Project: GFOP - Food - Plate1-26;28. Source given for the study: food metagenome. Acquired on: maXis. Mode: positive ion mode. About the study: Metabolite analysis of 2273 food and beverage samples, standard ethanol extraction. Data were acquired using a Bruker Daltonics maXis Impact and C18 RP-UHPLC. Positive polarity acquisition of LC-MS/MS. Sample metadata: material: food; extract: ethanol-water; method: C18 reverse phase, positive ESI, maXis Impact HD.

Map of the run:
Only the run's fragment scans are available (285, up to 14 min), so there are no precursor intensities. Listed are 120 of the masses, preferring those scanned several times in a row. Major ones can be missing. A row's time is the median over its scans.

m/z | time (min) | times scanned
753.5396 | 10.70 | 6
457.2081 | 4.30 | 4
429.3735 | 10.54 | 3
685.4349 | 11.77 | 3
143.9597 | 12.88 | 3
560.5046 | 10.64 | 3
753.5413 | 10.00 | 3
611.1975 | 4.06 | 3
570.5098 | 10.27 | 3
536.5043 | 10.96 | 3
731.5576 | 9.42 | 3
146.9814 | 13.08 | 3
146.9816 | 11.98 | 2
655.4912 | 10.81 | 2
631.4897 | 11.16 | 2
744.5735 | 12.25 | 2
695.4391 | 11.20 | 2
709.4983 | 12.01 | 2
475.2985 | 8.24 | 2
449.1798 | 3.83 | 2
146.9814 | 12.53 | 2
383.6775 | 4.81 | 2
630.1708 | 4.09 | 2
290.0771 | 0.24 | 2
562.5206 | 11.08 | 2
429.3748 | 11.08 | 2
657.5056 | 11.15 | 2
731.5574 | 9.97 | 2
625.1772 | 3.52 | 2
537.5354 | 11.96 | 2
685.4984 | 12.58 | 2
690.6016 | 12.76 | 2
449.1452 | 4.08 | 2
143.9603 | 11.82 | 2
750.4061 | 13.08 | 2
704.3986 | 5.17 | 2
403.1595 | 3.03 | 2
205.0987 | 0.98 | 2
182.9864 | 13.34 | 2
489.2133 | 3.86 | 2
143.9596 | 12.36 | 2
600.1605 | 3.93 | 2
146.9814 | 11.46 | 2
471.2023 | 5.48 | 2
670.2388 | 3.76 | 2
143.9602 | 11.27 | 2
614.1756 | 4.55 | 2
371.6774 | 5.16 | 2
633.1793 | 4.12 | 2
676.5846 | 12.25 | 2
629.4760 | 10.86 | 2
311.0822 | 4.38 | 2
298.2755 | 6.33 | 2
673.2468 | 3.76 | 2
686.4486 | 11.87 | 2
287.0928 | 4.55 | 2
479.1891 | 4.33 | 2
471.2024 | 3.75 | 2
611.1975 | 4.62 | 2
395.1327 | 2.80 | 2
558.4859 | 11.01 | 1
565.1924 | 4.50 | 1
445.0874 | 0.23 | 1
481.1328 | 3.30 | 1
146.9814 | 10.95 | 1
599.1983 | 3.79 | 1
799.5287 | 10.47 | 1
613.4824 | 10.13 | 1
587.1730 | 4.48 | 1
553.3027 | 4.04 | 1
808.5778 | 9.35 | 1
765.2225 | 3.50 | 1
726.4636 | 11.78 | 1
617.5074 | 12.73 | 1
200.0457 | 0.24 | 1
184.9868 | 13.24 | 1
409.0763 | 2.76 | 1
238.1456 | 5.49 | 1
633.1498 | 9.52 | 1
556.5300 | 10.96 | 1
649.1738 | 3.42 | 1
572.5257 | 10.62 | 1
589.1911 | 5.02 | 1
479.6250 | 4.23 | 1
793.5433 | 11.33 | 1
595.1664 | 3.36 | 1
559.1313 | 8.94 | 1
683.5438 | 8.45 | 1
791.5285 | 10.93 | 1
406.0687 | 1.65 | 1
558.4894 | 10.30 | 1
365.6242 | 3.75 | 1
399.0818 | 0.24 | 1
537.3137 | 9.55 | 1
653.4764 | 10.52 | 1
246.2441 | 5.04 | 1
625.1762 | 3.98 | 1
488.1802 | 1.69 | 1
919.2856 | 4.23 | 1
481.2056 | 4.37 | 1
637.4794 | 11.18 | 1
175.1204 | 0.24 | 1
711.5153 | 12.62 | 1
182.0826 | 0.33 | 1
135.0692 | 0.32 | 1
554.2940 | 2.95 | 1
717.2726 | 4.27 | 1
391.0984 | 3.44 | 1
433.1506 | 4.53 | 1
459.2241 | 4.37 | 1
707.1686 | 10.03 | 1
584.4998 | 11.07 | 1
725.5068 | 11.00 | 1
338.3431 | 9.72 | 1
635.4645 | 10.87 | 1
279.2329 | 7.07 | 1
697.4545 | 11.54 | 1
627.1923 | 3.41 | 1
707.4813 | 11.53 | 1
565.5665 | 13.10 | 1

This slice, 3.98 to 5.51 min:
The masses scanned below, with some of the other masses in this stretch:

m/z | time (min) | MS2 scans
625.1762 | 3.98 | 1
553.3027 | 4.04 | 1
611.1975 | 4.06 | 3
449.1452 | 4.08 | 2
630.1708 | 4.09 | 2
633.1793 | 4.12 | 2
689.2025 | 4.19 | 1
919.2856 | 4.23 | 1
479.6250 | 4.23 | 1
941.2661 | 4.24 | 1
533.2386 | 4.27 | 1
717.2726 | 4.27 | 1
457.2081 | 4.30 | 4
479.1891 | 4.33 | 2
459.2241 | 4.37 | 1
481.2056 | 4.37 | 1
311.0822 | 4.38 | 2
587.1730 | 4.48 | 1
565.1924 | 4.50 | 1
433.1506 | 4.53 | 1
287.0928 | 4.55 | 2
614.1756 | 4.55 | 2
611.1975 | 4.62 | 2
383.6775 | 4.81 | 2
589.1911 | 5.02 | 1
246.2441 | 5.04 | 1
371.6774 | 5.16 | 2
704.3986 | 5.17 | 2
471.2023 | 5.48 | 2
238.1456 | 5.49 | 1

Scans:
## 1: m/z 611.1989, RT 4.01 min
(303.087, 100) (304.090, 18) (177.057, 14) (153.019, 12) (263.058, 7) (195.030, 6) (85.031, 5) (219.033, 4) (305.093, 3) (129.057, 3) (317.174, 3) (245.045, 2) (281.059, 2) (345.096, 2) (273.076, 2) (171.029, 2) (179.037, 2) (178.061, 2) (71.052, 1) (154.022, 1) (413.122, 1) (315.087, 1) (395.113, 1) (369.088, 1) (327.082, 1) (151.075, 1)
[M+H]+ of C28H34O15; a weak lead is Hesperidin, COc1ccc(C2CC(=O)c3c(O)cc(OC4OC(COC5OC(C)C(O)C(O)C5O)C(O)C(O)C4O)cc3O2)cc1O or something close to it.
Peak assignments: 303.087 C16H15O6+; 263.058 C13H11O6+; 195.030 C9H7O5+; 177.057 C10H9O3+; 153.019 C7H5O4+

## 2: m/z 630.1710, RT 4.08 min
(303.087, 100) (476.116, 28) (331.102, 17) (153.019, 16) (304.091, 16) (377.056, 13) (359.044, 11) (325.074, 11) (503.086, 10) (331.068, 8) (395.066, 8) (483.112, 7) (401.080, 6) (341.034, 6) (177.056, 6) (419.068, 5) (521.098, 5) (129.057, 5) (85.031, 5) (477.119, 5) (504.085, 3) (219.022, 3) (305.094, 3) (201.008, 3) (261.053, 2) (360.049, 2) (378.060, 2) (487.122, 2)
Tentative formulas, best first: C26H32NO17+, score 0.34. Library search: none.

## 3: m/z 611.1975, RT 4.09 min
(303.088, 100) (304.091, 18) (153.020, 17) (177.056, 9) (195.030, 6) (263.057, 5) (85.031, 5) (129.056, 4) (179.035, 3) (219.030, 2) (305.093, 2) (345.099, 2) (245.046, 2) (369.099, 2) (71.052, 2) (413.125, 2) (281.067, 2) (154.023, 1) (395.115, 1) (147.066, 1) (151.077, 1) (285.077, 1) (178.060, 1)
[M+H]+ of C28H34O15; a weak lead is Hesperidin, COc1ccc(C2CC(=O)c3c(O)cc(OC4OC(COC5OC(C)C(O)C(O)C5O)C(O)C(O)C4O)cc3O2)cc1O or something close to it. Class: Flavonoids.
Peak assignments: 303.088 C16H15O6+; 263.057 C13H11O6+; 195.030 C9H7O5+; 177.056 C10H9O3+; 153.020 C7H5O4+; 129.056 C6H9O3+; 85.031 C4H5O2+

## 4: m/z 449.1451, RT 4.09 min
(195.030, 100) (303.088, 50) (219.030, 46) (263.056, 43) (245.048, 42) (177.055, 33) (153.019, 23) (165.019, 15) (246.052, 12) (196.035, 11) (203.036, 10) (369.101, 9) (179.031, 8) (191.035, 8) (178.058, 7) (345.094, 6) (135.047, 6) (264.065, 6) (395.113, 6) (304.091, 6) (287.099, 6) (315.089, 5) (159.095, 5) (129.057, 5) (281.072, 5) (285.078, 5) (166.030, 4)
Ion C22H25O10+, likely [M+H]+ of C22H24O10; structure open. Class: Flavonoids.
Peak assignments: 395.113 C22H19O7+; 369.101 C20H17O7+; 315.089 C17H15O6+; 303.088 C16H15O6+; 285.078 C16H13O5+; 263.056 C13H11O6+; 245.048 C13H9O5+; 219.030 C11H7O5+; 203.036 C11H7O4+; 195.030 C9H7O5+; 191.035 C10H7O4+; 177.055 C10H9O3+; 165.019 C8H5O4+; 153.019 C7H5O4+; 135.047 C8H7O2+; 129.057 C6H9O3+

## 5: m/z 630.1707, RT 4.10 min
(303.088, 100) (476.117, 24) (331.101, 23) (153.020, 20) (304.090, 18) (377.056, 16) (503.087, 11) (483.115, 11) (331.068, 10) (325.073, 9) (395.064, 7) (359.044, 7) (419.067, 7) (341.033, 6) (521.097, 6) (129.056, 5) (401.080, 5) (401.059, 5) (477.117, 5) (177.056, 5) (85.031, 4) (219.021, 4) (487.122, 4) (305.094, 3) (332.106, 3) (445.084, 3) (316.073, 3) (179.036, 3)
Tentative formulas, best first: C26H32NO17+, score 0.35. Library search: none.

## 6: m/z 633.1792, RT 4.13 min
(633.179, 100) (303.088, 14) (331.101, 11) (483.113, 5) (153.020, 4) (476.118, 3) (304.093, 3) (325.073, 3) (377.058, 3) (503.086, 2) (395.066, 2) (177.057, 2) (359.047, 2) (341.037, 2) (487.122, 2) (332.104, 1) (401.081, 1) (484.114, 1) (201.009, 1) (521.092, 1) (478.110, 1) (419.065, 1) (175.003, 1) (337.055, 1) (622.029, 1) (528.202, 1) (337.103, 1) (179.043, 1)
Comes out with scan 1, and the two masses fit one molecule, C28H34O15, as [M+H]+ there and [M+Na]+ here. Likely Hesperidin, COc1ccc(C2CC(=O)c3c(O)cc(OC4OC(COC5OC(C)C(O)C(O)C5O)C(O)C(O)C4O)cc3O2)cc1O or a close isomer (C28H34O15, [M+Na]+).
Structure candidates for C28H34O15 [M+Na]+, most likely first: 0.30 Hesperidin, COc1ccc(C2CC(=O)c3c(O)cc(OC4OC(COC5OC(C)C(O)C(O)C5O)C(O)C(O)C4O)cc3O2)cc1O; 0.10 Neohesperidin, COc1ccc(C2CC(=O)c3c(O)cc(OC4OC(CO)C(O)C(O)C4OC4OC(C)C(O)C(O)C4O)cc3O2)cc1O; 0.04 COc1cc(C2CC(=O)c3c(O)cc(OC4OC(CO)C(O)C(O)C4OC4OC(C)C(O)C(O)C4O)cc3O2)ccc1O; 0.56 something else
Peak assignments: 633.179 precursor; 503.086 C21H20NaO13+; 487.122 C22H24NaO11+; 395.066 C17H15O11+; 177.057 C10H9O3+; 153.020 C7H5O4+

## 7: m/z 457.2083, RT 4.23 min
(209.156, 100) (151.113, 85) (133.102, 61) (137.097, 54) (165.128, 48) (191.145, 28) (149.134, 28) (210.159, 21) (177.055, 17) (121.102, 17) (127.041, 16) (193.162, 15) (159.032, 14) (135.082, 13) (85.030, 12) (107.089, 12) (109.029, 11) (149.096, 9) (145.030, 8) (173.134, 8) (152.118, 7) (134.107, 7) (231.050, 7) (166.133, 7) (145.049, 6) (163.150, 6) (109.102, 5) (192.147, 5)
The ion is C22H33O10+.
Peak assignments: 231.050 C9H11O7+; 209.156 C13H21O2+; 193.162 C13H21O+; 191.145 C13H19O+; 177.055 C10H9O3+; 173.134 C13H17+; 165.128 C11H17O+; 163.150 C12H19+; 151.113 C10H15O+; 149.134 C11H17+; 149.096 C10H13O+; 145.049 C6H9O4+; 145.030 C9H5O2+; 137.097 C9H13O+; 135.082 C9H11O+; 133.102 C10H13+; 127.041 C6H7O3+; 121.102 C9H13+; 109.102 C8H13+; 109.029 C6H5O2+; 85.030 C4H5O2+

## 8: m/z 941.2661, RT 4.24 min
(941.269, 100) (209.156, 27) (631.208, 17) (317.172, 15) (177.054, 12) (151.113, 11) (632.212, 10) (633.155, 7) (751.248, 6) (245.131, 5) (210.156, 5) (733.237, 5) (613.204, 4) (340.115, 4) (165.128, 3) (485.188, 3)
Ion C43H50NaO22+, likely [M+Na]+ of C43H50O22; structure open. Another ion of the same compound would help confirm this.
Peak assignments: 941.269 precursor; 317.172 C17H26NaO4+; 209.156 C13H21O2+; 177.054 C8H10NaO3+; 151.113 C10H15O+

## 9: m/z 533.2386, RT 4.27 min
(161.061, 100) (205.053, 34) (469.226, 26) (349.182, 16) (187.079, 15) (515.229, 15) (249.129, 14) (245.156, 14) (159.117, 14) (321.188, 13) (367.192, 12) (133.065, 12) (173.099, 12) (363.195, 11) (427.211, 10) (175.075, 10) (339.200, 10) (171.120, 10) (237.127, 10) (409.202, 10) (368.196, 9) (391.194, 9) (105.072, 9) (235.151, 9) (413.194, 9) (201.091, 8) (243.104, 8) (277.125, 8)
Ion C28H37O10+, likely [M+H]+ of C28H36O10; structure open. This scan alone may not settle the call.
Structure candidates for C28H36O10 [M+H]+, most likely first: 0.44 Nomilinic acid, CC(=O)OC(CC(=O)O)C1(C)C(C(C)(C)O)CC(=O)C2(C)C1CCC1(C)C(c3ccoc3)OC(=O)C3OC312; 0.05 CC(=O)OC(C)(C)C1C(=O)CC2(C)C(CCC3(C)C(c4ccoc4)OC(=O)C4OC432)C1(C)C(O)CC(=O)O; 0.04 CC(=O)OC1CC2C(C)(C)OC(=O)CC(O)C2(C)C2C(O)CC3(C)C(c4ccoc4)OC(=O)C4OC43C12C; 0.47 something else
Peak assignments: 515.229 C28H35O9+; 469.226 C27H33O7+; 427.211 C25H31O6+; 409.202 C25H29O5+; 391.194 C25H27O4+; 367.192 C23H27O4+; 363.195 C24H27O3+; 349.182 C23H25O3+; 339.200 C22H27O3+; 321.188 C22H25O2+; 277.125 C19H17O2+; 249.129 C18H17O+; 245.156 C16H21O2+; 243.104 C15H15O3+; 237.127 C17H17O+; 235.151 C18H19+; 205.053 C11H9O4+; 201.091 C13H13O2+; 173.099 C12H13O+; 171.120 C13H15+; 161.061 C10H9O2+; 159.117 C12H15+; 133.065 C9H9O+; 105.072 C8H9+

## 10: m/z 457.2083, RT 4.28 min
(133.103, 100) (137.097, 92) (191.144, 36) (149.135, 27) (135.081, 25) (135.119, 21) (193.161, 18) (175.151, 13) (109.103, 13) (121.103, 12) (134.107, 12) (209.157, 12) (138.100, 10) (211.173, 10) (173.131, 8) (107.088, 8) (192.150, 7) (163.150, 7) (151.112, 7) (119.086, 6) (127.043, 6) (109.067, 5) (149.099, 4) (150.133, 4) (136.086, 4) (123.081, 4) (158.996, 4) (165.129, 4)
The ion is C22H33O10+.
Peak assignments: 211.173 C13H23O2+; 209.157 C13H21O2+; 193.161 C13H21O+; 191.144 C13H19O+; 163.150 C12H19+; 151.112 C10H15O+; 149.135 C11H17+; 137.097 C9H13O+; 135.119 C10H15+; 135.081 C9H11O+; 133.103 C10H13+; 121.103 C9H13+; 119.086 C9H11+; 109.103 C8H13+; 109.067 C7H9O+; 107.088 C8H11+

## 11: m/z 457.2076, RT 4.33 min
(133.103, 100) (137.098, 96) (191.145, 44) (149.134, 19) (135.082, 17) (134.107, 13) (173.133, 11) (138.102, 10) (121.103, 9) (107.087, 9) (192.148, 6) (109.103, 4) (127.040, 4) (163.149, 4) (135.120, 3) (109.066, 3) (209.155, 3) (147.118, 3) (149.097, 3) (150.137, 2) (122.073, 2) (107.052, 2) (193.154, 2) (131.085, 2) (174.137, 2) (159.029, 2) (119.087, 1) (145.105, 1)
The ion is C22H33O10+. This scan alone may not settle the call.
Peak assignments: 191.145 C13H19O+; 173.133 C13H17+; 149.134 C11H17+; 137.098 C9H13O+; 135.082 C9H11O+; 133.103 C10H13+; 121.103 C9H13+; 109.103 C8H13+; 107.087 C8H11+

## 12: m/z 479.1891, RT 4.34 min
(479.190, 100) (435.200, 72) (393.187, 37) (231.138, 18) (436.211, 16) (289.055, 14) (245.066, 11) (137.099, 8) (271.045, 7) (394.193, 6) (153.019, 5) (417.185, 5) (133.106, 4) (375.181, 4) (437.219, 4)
Ion C22H32NaO10+, likely [M+Na]+ of C22H32O10; structure open.
Structure candidates for C22H32O10 [M+Na]+, most likely first: 0.21 CC1=CC(=O)CC(C)(C)C1C=CC(C)OC1OC(COC(=O)CC(=O)O)C(O)C(O)C1O (in silico); 0.79 something else
Peak assignments: 479.190 precursor; 435.200 C21H32NaO8+; 153.019 C7H5O4+

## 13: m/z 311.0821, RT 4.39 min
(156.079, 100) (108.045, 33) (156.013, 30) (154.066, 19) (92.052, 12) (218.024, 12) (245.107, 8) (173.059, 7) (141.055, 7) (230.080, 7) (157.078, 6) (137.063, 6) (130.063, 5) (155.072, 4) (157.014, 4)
Likely Sulfadimethoxine, COc1cc(NS(=O)(=O)c2ccc(N)cc2)nc(OC)n1 (C12H14N4O4S, [M+H]+).
Structure candidates for C12H14N4O4S [M+H]+, most likely first: 0.78 Sulfadimethoxine, COc1cc(NS(=O)(=O)c2ccc(N)cc2)nc(OC)n1; 0.09 sulphamoprine, COc1cc(OC)nc(NS(=O)(=O)c2ccc(N)cc2)n1; 0.05 Sulfadoxine, COc1ncnc(NS(=O)(=O)c2ccc(N)cc2)c1OC; 0.08 something else
Peak assignments: 245.107 C12H13N4O2+; 218.024 C6H8N3O4S+; 173.059 C6H9N2O4+; 157.078 C10H9N2+; 156.079 C6H10N3O2+; 156.013 C6H6NO2S+; 155.072 C8H11O3+; 141.055 C7H9O3+; 130.063 C4H8N3O2+; 108.045 C6H6NO+

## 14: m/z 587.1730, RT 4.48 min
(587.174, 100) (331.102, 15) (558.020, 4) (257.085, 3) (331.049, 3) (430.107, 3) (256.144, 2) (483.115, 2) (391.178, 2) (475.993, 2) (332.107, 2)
[M+Na]+ of C27H32O13; a weak lead is CC1OC(OCC2OC(Oc3cc(O)c4c(c3)OC(c3ccccc3)CC4=O)C(O)C(O)C2O)C(O)C(O)C1O or something close to it. Another ion of the same compound would help confirm this.
Peak assignments: 587.174 precursor; 257.085 C15H13O4+

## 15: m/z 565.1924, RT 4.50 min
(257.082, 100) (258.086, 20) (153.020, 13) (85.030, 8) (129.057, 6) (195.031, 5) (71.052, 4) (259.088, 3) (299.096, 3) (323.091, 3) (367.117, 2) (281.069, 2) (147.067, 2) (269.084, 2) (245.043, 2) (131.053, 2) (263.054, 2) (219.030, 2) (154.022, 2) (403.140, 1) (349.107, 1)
Comes out with scan 14, and the two masses fit one molecule, C27H32O13, as [M+Na]+ there and [M+H]+ here. [M+H]+ of C27H32O13; a weak lead is CC1OC(OCC2OC(Oc3cc(O)c4c(c3)OC(c3ccccc3)CC4=O)C(O)C(O)C2O)C(O)C(O)C1O or something close to it. Class: Flavonoids.
Structure candidates for C27H32O13 [M+H]+, most likely first: 0.24 CC1OC(OCC2OC(Oc3cc(O)c4c(c3)OC(c3ccccc3)CC4=O)C(O)C(O)C2O)C(O)C(O)C1O; 0.17 Pinocembrin 7-rhamnosylglucoside, CC1OC(OC2C(Oc3cc(O)c4c(c3)OC(c3ccccc3)CC4=O)OC(CO)C(O)C2O)C(O)C(O)C1O; 0.04 CC1OC(OC2C(O)C(CO)OC(Oc3cc(O)c4c(c3)OC(c3ccccc3)CC4=O)C2O)C(O)C(O)C1O; 0.55 something else
Peak assignments: 257.082 C15H13O4+; 195.031 C9H7O5+; 153.020 C7H5O4+; 129.057 C6H9O3+; 85.030 C4H5O2+

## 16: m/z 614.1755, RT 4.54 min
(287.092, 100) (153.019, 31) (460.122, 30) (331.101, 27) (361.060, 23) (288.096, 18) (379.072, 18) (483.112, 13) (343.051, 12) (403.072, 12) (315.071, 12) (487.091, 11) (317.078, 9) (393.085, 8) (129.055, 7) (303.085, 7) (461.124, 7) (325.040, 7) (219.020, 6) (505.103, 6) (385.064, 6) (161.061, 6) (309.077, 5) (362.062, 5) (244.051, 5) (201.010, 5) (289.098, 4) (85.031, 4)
Tentative formulas, best first: C26H32NO16+, score 0.43. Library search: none.

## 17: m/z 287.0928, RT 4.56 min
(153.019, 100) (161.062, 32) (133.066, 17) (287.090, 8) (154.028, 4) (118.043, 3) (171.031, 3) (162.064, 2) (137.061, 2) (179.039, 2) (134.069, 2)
Putatively isosakuranetin (C16H14O5, [M+H]+): COc1ccc(C2CC(=O)c3c(O)cc(O)cc3O2)cc1 No standard was run, so an isomer is possible.
Peak assignments: 287.090 precursor; 161.062 C10H9O2+; 153.019 C7H5O4+; 137.061 C8H9O2+; 133.066 C9H9O+

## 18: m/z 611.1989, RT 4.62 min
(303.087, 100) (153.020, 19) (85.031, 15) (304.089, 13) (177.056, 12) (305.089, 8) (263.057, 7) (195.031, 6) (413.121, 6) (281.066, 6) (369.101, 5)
[M+H]+ of C28H34O15; a weak lead is Hesperidin, COc1ccc(C2CC(=O)c3c(O)cc(OC4OC(COC5OC(C)C(O)C(O)C5O)C(O)C(O)C4O)cc3O2)cc1O or something close to it.
Peak assignments: 369.101 C20H17O7+; 303.087 C16H15O6+; 281.066 C13H13O7+; 263.057 C13H11O6+; 195.031 C9H7O5+; 177.056 C10H9O3+; 153.020 C7H5O4+

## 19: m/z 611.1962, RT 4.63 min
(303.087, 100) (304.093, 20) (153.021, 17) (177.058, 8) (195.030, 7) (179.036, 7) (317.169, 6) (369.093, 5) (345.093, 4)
[M+H]+ of C28H34O15; a weak lead is Hesperidin, COc1ccc(C2CC(=O)c3c(O)cc(OC4OC(COC5OC(C)C(O)C(O)C5O)C(O)C(O)C4O)cc3O2)cc1O or something close to it.
Peak assignments: 369.093 C9H21O15+; 303.087 C16H15O6+; 195.030 C9H7O5+; 179.036 C9H7O4+; 153.021 C7H5O4+

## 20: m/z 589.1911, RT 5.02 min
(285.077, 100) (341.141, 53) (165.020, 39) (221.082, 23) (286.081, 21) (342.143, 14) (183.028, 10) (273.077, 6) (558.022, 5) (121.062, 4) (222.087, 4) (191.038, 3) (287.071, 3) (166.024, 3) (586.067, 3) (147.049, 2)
Ion C29H33O13+, likely [M+H]+ of C29H32O13; structure open. Class: Flavonoids.
Peak assignments: 341.141 C20H21O5+; 285.077 C16H13O5+; 273.077 C15H13O5+; 221.082 C12H13O4+; 165.020 C8H5O4+

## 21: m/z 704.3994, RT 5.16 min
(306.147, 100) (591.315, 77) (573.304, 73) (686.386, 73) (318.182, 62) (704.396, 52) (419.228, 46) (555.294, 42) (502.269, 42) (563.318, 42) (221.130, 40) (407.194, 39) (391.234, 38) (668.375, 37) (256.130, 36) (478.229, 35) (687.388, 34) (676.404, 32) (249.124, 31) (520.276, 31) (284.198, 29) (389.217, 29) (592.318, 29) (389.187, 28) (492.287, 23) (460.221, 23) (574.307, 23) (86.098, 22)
Ion C34H54N7O9+, likely [M+H]+ of C34H53N7O9; structure open.
Peak assignments: 704.396 precursor; 686.386 C34H52N7O8+; 676.404 C33H54N7O8+; 668.375 C34H50N7O7+; 591.315 C28H43N6O8+; 573.304 C28H41N6O7+; 249.124 C13H17N2O3+; 221.130 C12H17N2O2+; 86.098 C5H12N+

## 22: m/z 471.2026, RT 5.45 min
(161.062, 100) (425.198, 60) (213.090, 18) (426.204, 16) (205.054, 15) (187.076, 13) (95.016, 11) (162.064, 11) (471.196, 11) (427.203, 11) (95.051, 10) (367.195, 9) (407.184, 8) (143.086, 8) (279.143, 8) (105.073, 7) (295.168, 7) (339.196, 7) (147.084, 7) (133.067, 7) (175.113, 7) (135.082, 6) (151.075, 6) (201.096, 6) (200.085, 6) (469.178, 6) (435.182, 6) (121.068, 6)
[M+H]+ of C26H30O8. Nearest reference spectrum Limonin, CC1(C)OC2CC(=O)OCC23C1CC(=O)C1(C)C3CCC2(C)C(c3ccoc3)OC(=O)C3OC321; the fit is partial, so an isomer is as likely.
Peak assignments: 435.182 C26H27O6+; 425.198 C25H29O6+; 367.195 C23H27O4+; 339.196 C22H27O3+; 279.143 C19H19O2+; 187.076 C12H11O2+; 161.062 C10H9O2+; 135.082 C9H11O+; 133.067 C9H9O+; 95.051 C6H7O+

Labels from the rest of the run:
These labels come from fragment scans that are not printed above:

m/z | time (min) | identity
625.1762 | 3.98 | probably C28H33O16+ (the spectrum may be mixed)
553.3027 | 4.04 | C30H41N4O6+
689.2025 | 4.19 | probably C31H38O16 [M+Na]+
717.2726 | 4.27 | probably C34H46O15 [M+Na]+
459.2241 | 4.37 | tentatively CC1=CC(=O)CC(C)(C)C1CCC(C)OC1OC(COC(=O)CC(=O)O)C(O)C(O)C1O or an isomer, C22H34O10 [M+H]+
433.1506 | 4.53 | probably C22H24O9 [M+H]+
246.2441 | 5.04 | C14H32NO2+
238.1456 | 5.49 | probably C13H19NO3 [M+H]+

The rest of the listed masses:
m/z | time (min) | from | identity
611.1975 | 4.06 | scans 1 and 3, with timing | probably [M+H]+ of the molecule that gives 633.1793 (likely Hesperidin or an isomer)
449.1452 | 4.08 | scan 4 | probably C22H24O10 [M+H]+
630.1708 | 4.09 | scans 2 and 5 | unassigned
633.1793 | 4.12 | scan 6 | likely Hesperidin or an isomer, C28H34O15 [M+Na]+
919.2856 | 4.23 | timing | probably [M+H]+ of the molecule that gives 941.2661 (C43H50O22)
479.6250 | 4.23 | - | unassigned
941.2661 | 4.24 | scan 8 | probably C43H50O22 [M+Na]+
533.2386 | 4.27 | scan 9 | probably C28H36O10 [M+H]+
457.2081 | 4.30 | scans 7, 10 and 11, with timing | probably [M+H]+ of the molecule that gives 479.1891 (C22H32O10)
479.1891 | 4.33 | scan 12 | probably C22H32O10 [M+Na]+
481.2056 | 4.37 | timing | probably [M+Na]+ of the molecule that gives 459.2241 (C22H34O10)
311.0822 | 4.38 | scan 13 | likely Sulfadimethoxine, C12H14N4O4S [M+H]+, often an added standard
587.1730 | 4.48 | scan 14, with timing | probably [M+Na]+ of the molecule that gives 565.1924 (C27H32O13)
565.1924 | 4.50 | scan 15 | tentatively CC1OC(OCC2OC(Oc3cc(O)c4c(c3)OC(c3ccccc3)CC4=O)C(O)C(O)C2O)C(O)C(O)C1O or an isomer, C27H32O13 [M+H]+
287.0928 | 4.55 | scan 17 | putatively isosakuranetin, C16H14O5 [M+H]+
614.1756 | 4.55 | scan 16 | unassigned
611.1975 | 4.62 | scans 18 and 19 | tentatively Hesperidin or an isomer, C28H34O15 [M+H]+
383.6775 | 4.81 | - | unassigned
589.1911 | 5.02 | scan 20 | probably C29H32O13 [M+H]+
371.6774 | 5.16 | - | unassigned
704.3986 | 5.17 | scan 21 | probably C34H53N7O9 [M+H]+
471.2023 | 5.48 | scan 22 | tentatively Limonin or an isomer, C26H30O8 [M+H]+

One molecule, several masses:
- At 4.12 min, 2 masses probably come from one molecule, likely Hesperidin or an isomer (C28H34O15): 633.1793 [M+Na]+ and 611.1975 [M+H]+.
- At 4.24 min, 2 masses probably come from one molecule, C43H50O22: 941.2661 [M+Na]+ and 919.2856 [M+H]+.
- At 4.33 min, 2 masses probably come from one molecule, C22H32O10: 479.1891 [M+Na]+ and 457.2081 [M+H]+.
- At 4.37 min, 2 masses probably come from one molecule, tentatively CC1=CC(=O)CC(C)(C)C1CCC(C)OC1OC(COC(=O)CC(=O)O)C(O)C(O)C1O or an isomer (C22H34O10): 459.2241 [M+H]+ and 481.2056 [M+Na]+.
- At 4.50 min, 2 masses probably come from one molecule, tentatively CC1OC(OCC2OC(Oc3cc(O)c4c(c3)OC(c3ccccc3)CC4=O)C(O)C(O)C2O)C(O)C(O)C1O or an isomer (C27H32O13): 565.1924 [M+H]+ and 587.1730 [M+Na]+.